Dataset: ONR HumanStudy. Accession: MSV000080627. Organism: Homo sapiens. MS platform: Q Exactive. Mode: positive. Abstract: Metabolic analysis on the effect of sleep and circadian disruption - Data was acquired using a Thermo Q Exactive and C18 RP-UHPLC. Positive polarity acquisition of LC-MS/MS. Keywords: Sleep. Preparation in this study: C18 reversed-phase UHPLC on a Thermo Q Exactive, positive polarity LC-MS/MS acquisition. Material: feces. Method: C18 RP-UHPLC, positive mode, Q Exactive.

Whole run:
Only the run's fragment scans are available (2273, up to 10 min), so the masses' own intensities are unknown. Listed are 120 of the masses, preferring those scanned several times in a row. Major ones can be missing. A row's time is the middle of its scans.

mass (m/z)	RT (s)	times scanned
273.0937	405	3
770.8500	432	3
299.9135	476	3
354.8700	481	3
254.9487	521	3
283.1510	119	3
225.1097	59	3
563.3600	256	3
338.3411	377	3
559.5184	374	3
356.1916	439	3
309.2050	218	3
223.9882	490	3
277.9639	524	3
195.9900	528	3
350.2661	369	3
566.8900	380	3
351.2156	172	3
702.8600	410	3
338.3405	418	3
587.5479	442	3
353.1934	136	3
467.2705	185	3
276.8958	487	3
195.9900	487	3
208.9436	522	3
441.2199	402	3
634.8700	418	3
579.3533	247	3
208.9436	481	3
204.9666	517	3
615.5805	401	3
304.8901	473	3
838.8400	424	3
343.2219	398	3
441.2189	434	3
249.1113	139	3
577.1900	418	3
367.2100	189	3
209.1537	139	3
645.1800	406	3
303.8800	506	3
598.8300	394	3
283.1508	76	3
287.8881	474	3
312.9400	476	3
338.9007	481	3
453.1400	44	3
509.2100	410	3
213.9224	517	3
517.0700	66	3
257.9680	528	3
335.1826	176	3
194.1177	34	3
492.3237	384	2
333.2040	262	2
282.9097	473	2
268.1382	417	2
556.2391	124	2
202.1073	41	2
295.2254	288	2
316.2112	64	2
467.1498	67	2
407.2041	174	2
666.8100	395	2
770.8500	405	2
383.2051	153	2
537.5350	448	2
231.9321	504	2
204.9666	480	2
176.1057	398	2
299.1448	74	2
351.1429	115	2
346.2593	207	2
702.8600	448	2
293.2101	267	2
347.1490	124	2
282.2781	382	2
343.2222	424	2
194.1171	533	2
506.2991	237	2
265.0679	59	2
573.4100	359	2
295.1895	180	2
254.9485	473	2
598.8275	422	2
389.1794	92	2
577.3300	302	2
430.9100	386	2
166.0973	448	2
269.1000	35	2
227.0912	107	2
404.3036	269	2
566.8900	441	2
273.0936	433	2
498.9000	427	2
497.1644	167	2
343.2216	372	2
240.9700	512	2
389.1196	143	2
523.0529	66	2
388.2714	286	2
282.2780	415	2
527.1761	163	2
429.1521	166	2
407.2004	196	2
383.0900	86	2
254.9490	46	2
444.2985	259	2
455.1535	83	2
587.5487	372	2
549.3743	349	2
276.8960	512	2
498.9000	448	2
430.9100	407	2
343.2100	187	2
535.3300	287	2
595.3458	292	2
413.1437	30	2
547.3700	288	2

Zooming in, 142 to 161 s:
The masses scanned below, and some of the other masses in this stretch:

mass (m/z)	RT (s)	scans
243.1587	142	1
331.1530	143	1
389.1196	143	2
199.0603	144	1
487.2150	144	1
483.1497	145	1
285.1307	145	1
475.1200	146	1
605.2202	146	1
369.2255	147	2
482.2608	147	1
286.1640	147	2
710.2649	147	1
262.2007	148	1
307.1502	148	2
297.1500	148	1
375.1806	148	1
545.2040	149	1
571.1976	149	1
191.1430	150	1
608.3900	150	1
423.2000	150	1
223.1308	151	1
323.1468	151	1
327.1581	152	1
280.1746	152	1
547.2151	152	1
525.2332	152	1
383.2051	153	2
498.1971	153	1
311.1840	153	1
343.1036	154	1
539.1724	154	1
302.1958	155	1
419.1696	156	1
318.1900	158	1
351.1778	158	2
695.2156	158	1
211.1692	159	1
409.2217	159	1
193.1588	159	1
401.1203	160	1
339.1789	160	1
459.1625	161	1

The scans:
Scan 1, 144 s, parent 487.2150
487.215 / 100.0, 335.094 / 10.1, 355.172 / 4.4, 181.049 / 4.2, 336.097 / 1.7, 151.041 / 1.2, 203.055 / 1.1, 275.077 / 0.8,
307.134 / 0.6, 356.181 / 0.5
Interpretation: Ion C21H36NaO11+, likely [M+Na]+ of C21H36O11; structure open.
Peak formulas, by exact mass: 487.215 C21H36NaO11+ precursor | 355.172 C16H28NaO7+ | 307.134 C11H24NaO8+ | 275.077 C11H15O8+ | 203.055 C8H11O6+ | 181.049 C9H9O4+

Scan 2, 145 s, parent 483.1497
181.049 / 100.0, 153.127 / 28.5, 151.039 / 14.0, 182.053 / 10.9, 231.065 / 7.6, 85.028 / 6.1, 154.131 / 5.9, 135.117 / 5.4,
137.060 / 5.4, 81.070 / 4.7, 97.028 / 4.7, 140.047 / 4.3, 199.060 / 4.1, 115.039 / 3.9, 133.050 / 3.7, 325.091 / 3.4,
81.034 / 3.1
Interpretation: Ion C22H27O12+, likely [M+H]+ of C22H26O12; structure open. Likely class: Tannins.
Possible structures for C22H26O12 [M+H]+ (probability): COc1cc(OC2OC(COC(=O)c3cc(OC)c(O)c(OC)c3)C(O)C(O)C2O)ccc1O, p=0.13 | 4-Hydroxy-2-methoxyphenol 1-O-(6-O-syringoyl)glucoside, COc1cc(O)ccc1OC1OC(COC(=O)c2cc(OC)c(O)c(OC)c2)C(O)C(O)C1O, p=0.07 | none of these, p=0.80
Peak formulas, by exact mass: 231.065 C13H11O4+ | 199.060 C9H11O5+ | 181.049 C9H9O4+ | 153.127 C10H17O+ | 151.039 C8H7O3+ | 137.060 C8H9O2+ | 135.117 C10H15+ | 97.028 C5H5O2+ | 85.028 C4H5O2+ | 81.070 C6H9+

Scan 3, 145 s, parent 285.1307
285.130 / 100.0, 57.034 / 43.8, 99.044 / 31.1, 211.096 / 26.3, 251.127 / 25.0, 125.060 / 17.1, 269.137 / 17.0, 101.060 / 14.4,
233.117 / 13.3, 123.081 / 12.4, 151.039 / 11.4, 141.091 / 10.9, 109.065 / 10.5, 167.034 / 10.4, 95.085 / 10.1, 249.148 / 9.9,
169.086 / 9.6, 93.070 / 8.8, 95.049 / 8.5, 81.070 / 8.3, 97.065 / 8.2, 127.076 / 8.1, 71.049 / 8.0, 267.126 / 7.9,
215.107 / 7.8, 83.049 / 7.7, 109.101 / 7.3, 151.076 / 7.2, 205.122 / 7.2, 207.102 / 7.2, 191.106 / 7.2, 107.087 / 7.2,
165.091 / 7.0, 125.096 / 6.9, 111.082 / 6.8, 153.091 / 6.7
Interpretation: Best ion formula, uncertain: C14H21O6+. Another ion of the same compound would help confirm this.
Peak formulas, by exact mass: 285.130 C14H21O6+ precursor | 211.096 C11H15O4+ (C3H6O2 lost) | 207.102 C12H15O3+ (C2H6O3 lost) | 205.122 C13H17O2+ (CH4O4 lost) | 191.106 C12H15O2+ (C2H6O4 lost) | 169.086 C9H13O3+ | 167.034 C8H7O4+ | 165.091 C10H13O2+ | 153.091 C9H13O2+ | 151.076 C9H11O2+ | 151.039 C8H7O3+ | 141.091 C8H13O2+ | 127.076 C7H11O2+ | 125.060 C7H9O2+ | 123.081 C8H11O+ | 111.082 C7H11O+ | 109.101 C8H13+ | 109.065 C7H9O+ | 107.087 C8H11+ | 101.060 C5H9O2+ | 99.044 C5H7O2+ | 97.065 C6H9O+ | 95.085 C7H11+ | 95.049 C6H7O+ | 93.070 C7H9+ | 83.049 C5H7O+ | 81.070 C6H9+ | 71.049 C4H7O+ | 57.034 C3H5O+

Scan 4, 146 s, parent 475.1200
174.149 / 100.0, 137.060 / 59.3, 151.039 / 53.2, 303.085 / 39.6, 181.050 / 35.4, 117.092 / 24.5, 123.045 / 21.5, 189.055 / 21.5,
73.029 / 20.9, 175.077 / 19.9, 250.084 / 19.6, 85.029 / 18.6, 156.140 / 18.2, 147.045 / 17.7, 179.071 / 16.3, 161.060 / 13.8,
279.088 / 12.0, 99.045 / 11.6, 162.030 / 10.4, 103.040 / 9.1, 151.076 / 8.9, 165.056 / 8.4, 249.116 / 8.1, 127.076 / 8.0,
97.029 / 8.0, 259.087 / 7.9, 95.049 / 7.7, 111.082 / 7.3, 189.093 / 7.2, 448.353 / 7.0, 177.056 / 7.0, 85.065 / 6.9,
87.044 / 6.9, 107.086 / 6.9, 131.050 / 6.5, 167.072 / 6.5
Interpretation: Low-mass fragments fit 156.140 C9H18NO+, 117.092 C6H13O2+, 107.086 C8H11+, 87.044 C4H7O2+, 85.029 C4H5O2+, 73.029 C3H5O2+. No formula scored well. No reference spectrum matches.

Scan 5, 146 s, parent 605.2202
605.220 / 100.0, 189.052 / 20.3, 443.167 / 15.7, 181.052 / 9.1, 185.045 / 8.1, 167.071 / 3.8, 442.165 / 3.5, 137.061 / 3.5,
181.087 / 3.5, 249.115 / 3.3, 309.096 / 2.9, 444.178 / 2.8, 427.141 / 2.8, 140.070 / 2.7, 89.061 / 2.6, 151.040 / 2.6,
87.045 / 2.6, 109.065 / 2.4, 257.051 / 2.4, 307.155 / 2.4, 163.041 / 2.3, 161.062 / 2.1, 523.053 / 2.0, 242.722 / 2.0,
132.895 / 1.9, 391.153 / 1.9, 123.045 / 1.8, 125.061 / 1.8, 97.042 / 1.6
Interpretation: Best ion formula, uncertain: C28H38NaO13+.
Possible structures for C28H38O13 [M+Na]+ (probability): 5,5'-Dimethoxylariciresinol 4-O-glucoside, COc1cc(CC2COC(c3cc(OC)c(OC4OC(CO)C(O)C(O)C4O)c(OC)c3)C2CO)cc(OC)c1O, p=0.26 | Tortoside B (Manglieside E), COc1cc(C2OCC(Cc3cc(OC)c(OC4OC(CO)C(O)C(O)C4O)c(OC)c3)C2CO)cc(OC)c1O, p=0.10 | none of these, p=0.64
Peak formulas, by exact mass: 605.220 C28H38NaO13+ precursor | 443.167 C22H28NaO8+ | 391.153 C22H24NaO5+ | 307.155 C17H23O5+ | 257.051 C7H13O10+ | 189.052 C9H10NaO3+ | 185.045 C8H9O5+ | 181.087 C10H13O3+ | 167.071 C9H11O3+ | 151.040 C8H7O3+ | 125.061 C7H9O2+ | 123.045 C7H7O2+ | 109.065 C7H9O+ | 89.061 C4H9O2+ | 87.045 C4H7O2+

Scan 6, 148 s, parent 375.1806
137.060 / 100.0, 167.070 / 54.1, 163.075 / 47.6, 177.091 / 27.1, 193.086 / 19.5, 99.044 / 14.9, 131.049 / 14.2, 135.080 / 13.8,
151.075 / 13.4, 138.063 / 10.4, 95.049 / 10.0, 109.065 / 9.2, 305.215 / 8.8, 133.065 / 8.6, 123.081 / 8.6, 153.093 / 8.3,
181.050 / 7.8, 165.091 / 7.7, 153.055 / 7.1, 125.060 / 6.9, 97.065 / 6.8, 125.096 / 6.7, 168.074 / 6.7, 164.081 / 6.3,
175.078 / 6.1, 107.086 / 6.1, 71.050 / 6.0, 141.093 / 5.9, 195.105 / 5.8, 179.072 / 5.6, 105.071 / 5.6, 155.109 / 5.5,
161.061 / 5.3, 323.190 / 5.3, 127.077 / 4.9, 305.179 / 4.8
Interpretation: Composition C21H27O6+; not identified further.
Possible structures (probability): COc1cc(CC(CO)C(CO)Cc2cc(OC)c(O)c(OC)c2)ccc1O as [M+H-H2O]+, p=0.18 | COc1cc(CC2COCC2Cc2cc(OC)c(O)c(OC)c2)ccc1O as [M+H]+ (in silico), p=0.04 | none of these, p=0.78
Peak formulas, by exact mass: 193.086 C11H13O3+ | 181.050 C9H9O4+ | 177.091 C11H13O2+ | 167.070 C9H11O3+ | 165.091 C10H13O2+ | 163.075 C10H11O2+ | 153.055 C8H9O3+ | 151.075 C9H11O2+ | 137.060 C8H9O2+ | 135.080 C9H11O+ | 133.065 C9H9O+ | 131.049 C9H7O+ | 125.060 C7H9O2+ | 123.081 C8H11O+ | 109.065 C7H9O+ | 107.086 C8H11+ | 105.071 C8H9+ | 99.044 C5H7O2+ | 97.065 C6H9O+ | 95.049 C6H7O+ | 71.050 C4H7O+

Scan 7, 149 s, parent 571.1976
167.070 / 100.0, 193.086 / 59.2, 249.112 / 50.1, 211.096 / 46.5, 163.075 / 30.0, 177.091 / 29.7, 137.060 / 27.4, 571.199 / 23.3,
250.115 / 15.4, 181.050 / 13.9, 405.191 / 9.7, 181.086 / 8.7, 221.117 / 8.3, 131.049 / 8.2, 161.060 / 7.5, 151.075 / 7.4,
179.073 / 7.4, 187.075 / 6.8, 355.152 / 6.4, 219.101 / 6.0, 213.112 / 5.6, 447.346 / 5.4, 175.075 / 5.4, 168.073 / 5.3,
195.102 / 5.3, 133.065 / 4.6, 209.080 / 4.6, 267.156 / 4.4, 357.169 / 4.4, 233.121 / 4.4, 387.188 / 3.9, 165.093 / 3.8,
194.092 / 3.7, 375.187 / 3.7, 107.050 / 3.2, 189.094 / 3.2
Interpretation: Candidate ion formulas, none certain: C21H35N2O16+ 0.18. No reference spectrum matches.

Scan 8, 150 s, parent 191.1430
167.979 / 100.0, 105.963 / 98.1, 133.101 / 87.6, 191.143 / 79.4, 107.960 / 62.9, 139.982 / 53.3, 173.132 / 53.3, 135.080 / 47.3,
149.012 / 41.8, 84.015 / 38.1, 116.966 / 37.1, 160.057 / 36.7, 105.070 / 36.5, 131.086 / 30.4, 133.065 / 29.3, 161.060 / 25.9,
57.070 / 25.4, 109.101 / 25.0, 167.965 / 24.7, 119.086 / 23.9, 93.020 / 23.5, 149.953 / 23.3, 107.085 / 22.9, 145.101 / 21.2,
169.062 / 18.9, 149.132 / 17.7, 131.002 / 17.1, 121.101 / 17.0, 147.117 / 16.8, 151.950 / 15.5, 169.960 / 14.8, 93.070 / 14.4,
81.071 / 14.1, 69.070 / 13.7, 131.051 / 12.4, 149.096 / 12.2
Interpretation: Composition C13H19O+; not identified further. Some main peaks are unassigned, so the spectrum may be mixed.

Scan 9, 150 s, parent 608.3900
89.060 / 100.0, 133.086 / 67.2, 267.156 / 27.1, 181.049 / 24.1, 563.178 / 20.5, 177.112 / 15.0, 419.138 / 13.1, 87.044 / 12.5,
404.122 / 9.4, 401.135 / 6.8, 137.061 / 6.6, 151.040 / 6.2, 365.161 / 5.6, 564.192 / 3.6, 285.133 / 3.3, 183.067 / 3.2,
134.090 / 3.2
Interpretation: [M+NH4]+ of C26H54O14, probably HO-PEG13-OH, OCCOCCOCCOCCOCCOCCOCCOCCOCCOCCOCCOCCOCCO. Likely class: Organooxygen compounds.
Possible structures for C26H54O14 [M+NH4]+ (probability): HO-PEG13-OH, OCCOCCOCCOCCOCCOCCOCCOCCOCCOCCOCCOCCOCCO, p=0.83 | none of these, p=0.17
Peak formulas, by exact mass: 181.049 C9H9O4+ | 177.112 C8H17O4+ (*CCOCCOCCOCCO) | 151.040 C8H7O3+ | 137.061 C8H9O2+ | 133.086 C6H13O3+ (*CCOCCOCCO) | 89.060 C4H9O2+ (*CCOCCO) | 87.044 C4H7O2+

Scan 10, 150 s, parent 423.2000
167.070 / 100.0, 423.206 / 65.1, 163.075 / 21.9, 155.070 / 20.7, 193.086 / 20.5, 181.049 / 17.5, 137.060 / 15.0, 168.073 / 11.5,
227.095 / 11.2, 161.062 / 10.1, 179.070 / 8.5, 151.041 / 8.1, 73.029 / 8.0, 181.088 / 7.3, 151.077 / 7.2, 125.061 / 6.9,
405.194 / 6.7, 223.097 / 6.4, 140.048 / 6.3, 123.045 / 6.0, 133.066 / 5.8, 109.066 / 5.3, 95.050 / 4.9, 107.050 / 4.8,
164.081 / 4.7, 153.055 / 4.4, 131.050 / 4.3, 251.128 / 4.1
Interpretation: Ion C22H31O8+, likely [M+H]+ of C22H30O8; structure open.
Possible structures for C22H30O8 [M+H]+ (probability): 5,5'-Dimethoxysecoisolariciresinol, COc1cc(CC(CO)C(CO)Cc2cc(OC)c(O)c(OC)c2)cc(OC)c1O, p=0.38 | COc1cc(CC(O)C(O)CC(O)CCc2cc(OC)c(O)c(OC)c2)ccc1O, p=0.04 | none of these, p=0.58
Peak formulas, by exact mass: 423.206 C22H31O8+ precursor | 405.194 C22H29O7+ (H2O lost) | 251.128 C14H19O4+ | 223.097 C12H15O4+ | 193.086 C11H13O3+ | 181.049 C9H9O4+ | 179.070 C10H11O3+ | 167.070 C9H11O3+ | 163.075 C10H11O2+ | 155.070 C8H11O3+ | 153.055 C8H9O3+ | 137.060 C8H9O2+ | 133.066 C9H9O+ | 131.050 C9H7O+ | 125.061 C7H9O2+ | 123.045 C7H7O2+ | 109.066 C7H9O+ | 107.050 C7H7O+ | 95.050 C6H7O+ | 73.029 C3H5O2+

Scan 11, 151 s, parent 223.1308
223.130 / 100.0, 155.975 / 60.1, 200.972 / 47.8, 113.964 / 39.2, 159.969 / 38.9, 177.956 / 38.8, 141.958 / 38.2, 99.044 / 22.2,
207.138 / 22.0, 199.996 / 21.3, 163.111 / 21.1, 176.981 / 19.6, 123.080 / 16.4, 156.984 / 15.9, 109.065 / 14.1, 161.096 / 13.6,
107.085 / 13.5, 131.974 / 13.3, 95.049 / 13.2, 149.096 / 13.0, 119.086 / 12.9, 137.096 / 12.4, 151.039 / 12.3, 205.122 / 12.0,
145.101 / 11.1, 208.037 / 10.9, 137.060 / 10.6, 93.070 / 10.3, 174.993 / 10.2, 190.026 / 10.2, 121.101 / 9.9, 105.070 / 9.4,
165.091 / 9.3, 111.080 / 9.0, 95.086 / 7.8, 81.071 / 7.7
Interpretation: Reads as inorganic or metal-containing ion. A better scan would help confirm this.

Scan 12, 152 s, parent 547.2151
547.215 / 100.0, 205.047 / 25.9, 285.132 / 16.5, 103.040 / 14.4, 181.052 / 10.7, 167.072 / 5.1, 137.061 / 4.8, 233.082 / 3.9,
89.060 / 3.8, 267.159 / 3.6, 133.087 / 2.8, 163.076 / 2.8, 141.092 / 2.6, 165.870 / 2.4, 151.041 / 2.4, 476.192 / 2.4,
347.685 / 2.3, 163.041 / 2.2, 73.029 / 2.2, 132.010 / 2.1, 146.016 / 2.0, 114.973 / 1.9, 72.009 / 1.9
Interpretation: Low-mass fragments fit 89.060 C4H9O2+, 73.029 C3H5O2+, 72.009 C2H2NO2+. No formula scored well. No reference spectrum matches.

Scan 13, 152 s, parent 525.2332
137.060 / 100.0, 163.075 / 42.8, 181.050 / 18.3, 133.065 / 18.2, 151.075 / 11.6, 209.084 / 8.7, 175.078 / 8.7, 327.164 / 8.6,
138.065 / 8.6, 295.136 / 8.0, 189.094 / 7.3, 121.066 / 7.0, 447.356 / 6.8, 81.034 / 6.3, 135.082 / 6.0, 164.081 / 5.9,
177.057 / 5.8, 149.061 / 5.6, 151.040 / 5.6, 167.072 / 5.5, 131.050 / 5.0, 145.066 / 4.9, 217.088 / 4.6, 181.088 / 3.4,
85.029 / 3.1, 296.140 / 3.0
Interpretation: Tentatively Secoisolariciresinol monoglucoside, COc1cc(CC(CO)C(COC2OC(CO)C(O)C(O)C2O)Cc2ccc(O)c(OC)c2)ccc1O or a related isomer (C26H36O11, [M+H]+). Likely class: Lignan glycosides.
Possible structures for C26H36O11 [M+H]+ (probability): Secoisolariciresinol monoglucoside, COc1cc(CC(CO)C(COC2OC(CO)C(O)C(O)C2O)Cc2ccc(O)c(OC)c2)ccc1O, p=0.27 | none of these, p=0.73
Peak formulas, by exact mass: 327.164 C13H27O9+ | 295.136 C12H23O8+ | 181.050 C9H9O4+ | 163.075 C10H11O2+ | 151.075 C9H11O2+ | 151.040 C8H7O3+ | 149.061 C9H9O2+ | 137.060 C8H9O2+ | 133.065 C9H9O+ | 131.050 C9H7O+ | 121.066 C8H9O+ | 81.034 C5H5O+

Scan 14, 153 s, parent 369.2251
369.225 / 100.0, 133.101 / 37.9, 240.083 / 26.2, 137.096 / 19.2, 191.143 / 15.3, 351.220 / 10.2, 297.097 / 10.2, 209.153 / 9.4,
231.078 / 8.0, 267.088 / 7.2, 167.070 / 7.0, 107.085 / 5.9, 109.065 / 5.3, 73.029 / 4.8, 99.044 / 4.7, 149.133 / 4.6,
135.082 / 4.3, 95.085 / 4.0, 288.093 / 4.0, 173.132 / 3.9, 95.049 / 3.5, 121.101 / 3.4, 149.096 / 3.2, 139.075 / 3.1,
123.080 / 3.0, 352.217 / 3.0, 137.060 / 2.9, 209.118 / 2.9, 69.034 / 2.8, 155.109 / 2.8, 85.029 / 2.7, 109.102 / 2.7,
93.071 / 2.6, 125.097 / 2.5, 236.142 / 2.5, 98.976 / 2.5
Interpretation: Best ion formula, uncertain: C20H33O6+. Another ion of the same compound would help confirm this.
Peak formulas, by exact mass: 369.225 C20H33O6+ precursor | 209.153 C13H21O2+ | 209.118 C12H17O3+ | 191.143 C13H19O+ | 173.132 C13H17+ | 167.070 C9H11O3+ | 149.133 C11H17+ | 149.096 C10H13O+ | 139.075 C8H11O2+ | 137.096 C9H13O+ | 137.060 C8H9O2+ | 133.101 C10H13+ | 123.080 C8H11O+ | 121.101 C9H13+ | 109.102 C8H13+ | 109.065 C7H9O+ | 107.085 C8H11+ | 99.044 C5H7O2+ | 95.085 C7H11+ | 95.049 C6H7O+ | 93.071 C7H9+ | 85.029 C4H5O2+ | 73.029 C3H5O2+ | 69.034 C4H5O+

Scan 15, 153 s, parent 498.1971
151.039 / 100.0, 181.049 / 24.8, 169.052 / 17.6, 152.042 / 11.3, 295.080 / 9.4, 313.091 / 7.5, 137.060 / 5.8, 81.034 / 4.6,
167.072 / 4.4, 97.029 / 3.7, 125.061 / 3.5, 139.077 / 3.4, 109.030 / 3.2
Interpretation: Ion C23H32NO11+, likely [M+NH4]+ of C23H28O11; structure open. Likely class: Tannins.
Peak formulas, by exact mass: 313.091 C14H17O8+ | 295.080 C14H15O7+ | 181.049 C9H9O4+ | 151.039 C8H7O3+ | 137.060 C8H9O2+ | 81.034 C5H5O+

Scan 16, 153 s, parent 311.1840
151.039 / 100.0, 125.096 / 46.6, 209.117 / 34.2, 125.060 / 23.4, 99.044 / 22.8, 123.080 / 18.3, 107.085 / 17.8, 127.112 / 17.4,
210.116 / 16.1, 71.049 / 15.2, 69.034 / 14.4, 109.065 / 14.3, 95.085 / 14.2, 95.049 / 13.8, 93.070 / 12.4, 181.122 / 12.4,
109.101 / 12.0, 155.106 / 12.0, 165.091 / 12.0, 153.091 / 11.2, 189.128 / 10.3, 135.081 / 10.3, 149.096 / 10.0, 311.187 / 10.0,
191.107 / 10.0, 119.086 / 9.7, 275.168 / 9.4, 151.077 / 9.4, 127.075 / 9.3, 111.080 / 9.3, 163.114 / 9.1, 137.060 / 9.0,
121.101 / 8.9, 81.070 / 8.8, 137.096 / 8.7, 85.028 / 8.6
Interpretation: Best ion formula, uncertain: C20H24NO2+. The selected precursor is its M+1 isotope peak.

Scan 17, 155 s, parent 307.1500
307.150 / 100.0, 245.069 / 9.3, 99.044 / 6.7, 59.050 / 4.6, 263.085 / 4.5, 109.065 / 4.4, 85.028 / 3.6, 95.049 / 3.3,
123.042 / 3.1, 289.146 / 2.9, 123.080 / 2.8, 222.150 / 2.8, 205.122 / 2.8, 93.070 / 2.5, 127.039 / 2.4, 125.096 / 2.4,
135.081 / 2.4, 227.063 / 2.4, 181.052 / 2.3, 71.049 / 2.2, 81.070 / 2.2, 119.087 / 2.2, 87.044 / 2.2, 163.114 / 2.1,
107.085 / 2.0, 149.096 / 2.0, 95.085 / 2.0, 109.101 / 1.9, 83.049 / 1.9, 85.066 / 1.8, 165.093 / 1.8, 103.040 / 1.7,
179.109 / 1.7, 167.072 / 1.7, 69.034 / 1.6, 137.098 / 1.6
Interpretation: Ion C15H24NaO5+, likely [M+Na]+ of C15H24O5; structure open.
Peak formulas, by exact mass: 307.150 C15H24NaO5+ precursor | 205.122 C13H17O2+ | 149.096 C10H13O+ | 135.081 C9H11O+ | 127.039 C6H7O3+ | 123.080 C8H11O+ | 123.042 C5H8NaO2+ | 119.087 C9H11+ | 109.101 C8H13+ | 109.065 C7H9O+ | 107.085 C8H11+ | 103.040 C4H7O3+ | 99.044 C5H7O2+ | 95.085 C7H11+ | 95.049 C6H7O+ | 93.070 C7H9+ | 87.044 C4H7O2+ | 85.066 C5H9O+ | 85.028 C4H5O2+ | 83.049 C5H7O+ | 81.070 C6H9+ | 71.049 C4H7O+ | 69.034 C4H5O+ | 59.050 C3H7O+

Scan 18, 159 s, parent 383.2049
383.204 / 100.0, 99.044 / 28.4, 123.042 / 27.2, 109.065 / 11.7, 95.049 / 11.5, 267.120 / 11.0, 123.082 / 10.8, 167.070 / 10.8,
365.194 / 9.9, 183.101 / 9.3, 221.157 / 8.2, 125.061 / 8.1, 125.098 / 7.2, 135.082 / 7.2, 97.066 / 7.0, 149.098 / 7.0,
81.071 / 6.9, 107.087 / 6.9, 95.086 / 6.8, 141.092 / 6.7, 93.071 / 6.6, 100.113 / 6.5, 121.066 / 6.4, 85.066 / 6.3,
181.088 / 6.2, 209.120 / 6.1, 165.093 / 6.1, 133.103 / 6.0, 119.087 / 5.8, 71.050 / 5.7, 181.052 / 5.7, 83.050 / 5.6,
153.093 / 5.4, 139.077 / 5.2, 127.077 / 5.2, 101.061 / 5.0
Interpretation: Best ion formula, uncertain: C18H32NaO7+. This spectrum alone may not be enough to confirm it.
Possible structures for C18H32O7 [M+Na]+ (probability): Tributyl citrate, CCCCOC(=O)CC(O)(CC(=O)OCCCC)C(=O)OCCCC, p=0.43 | none of these, p=0.57
Peak formulas, by exact mass: 383.204 C18H32NaO7+ precursor | 365.194 C18H30NaO6+ (H2O lost) | 267.120 C12H20NaO5+ | 183.101 C10H15O3+ | 167.070 C9H11O3+ | 141.092 C8H13O2+ | 127.077 C7H11O2+ | 125.061 C7H9O2+ | 123.082 C8H11O+ | 123.042 C5H8NaO2+ | 121.066 C8H9O+ | 119.087 C9H11+ | 109.065 C7H9O+ | 107.087 C8H11+ | 101.061 C5H9O2+ | 99.044 C5H7O2+ | 97.066 C6H9O+ | 95.086 C7H11+ | 95.049 C6H7O+ | 93.071 C7H9+ | 85.066 C5H9O+ | 83.050 C5H7O+ | 81.071 C6H9+ | 71.050 C4H7O+

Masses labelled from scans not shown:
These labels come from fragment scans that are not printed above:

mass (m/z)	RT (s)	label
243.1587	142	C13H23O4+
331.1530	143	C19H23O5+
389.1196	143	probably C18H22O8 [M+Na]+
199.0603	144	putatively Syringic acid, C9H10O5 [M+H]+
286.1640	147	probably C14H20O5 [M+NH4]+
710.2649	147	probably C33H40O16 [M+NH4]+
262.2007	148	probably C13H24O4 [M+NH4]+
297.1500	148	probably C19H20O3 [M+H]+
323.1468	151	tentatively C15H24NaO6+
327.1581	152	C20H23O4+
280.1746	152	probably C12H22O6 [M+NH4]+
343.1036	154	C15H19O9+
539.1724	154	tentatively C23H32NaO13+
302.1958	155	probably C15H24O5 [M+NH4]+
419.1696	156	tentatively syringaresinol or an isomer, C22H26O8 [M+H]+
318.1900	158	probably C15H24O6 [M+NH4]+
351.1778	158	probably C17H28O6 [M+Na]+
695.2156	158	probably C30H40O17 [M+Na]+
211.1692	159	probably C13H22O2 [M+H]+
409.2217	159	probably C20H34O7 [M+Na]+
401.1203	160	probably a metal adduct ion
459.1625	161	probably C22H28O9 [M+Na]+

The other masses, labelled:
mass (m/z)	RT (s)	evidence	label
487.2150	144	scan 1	probably C21H36O11 [M+Na]+
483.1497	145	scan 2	probably C22H26O12 [M+H]+
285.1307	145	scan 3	tentatively C14H21O6+
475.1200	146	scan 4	no label
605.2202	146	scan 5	tentatively C28H38NaO13+
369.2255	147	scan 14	tentatively C20H33O6+
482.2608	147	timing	probably [M+NH4]+ of the molecule that gives 487.2150 (C21H36O11)
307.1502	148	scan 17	probably C15H24O5 [M+Na]+
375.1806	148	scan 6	C21H27O6+
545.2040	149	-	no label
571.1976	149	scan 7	no label
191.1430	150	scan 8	probably C13H19O+ (the spectrum may be mixed)
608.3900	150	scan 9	likely HO-PEG13-OH, C26H54O14 [M+NH4]+, usually a lab contaminant
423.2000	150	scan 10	probably C22H30O8 [M+H]+
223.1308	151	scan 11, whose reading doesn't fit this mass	no label
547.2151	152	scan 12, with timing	probably [M+Na]+ of the molecule that gives 525.2332 (tentatively Secoisolariciresinol monoglucoside or an isomer)
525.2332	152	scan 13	tentatively Secoisolariciresinol monoglucoside or an isomer, C26H36O11 [M+H]+
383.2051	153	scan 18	tentatively C18H32NaO7+
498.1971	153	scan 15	probably C23H28O11 [M+NH4]+
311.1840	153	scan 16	perhaps an isotope peak of C20H24NO2+
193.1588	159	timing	probably [M+H-H2O]+ of the molecule that gives 211.1692 (C13H22O2)
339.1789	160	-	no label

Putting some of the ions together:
- At 144 s, 2 masses probably come from one molecule, C21H36O11: 487.2150 [M+Na]+ and 482.2608 [M+NH4]+.
- At 152 s, 2 masses probably come from one molecule, tentatively Secoisolariciresinol monoglucoside or an isomer (C26H36O11): 525.2332 [M+H]+ and 547.2151 [M+Na]+.
- At 159 s, 2 masses probably come from one molecule, C13H22O2: 211.1692 [M+H]+ and 193.1588 [M+H-H2O]+.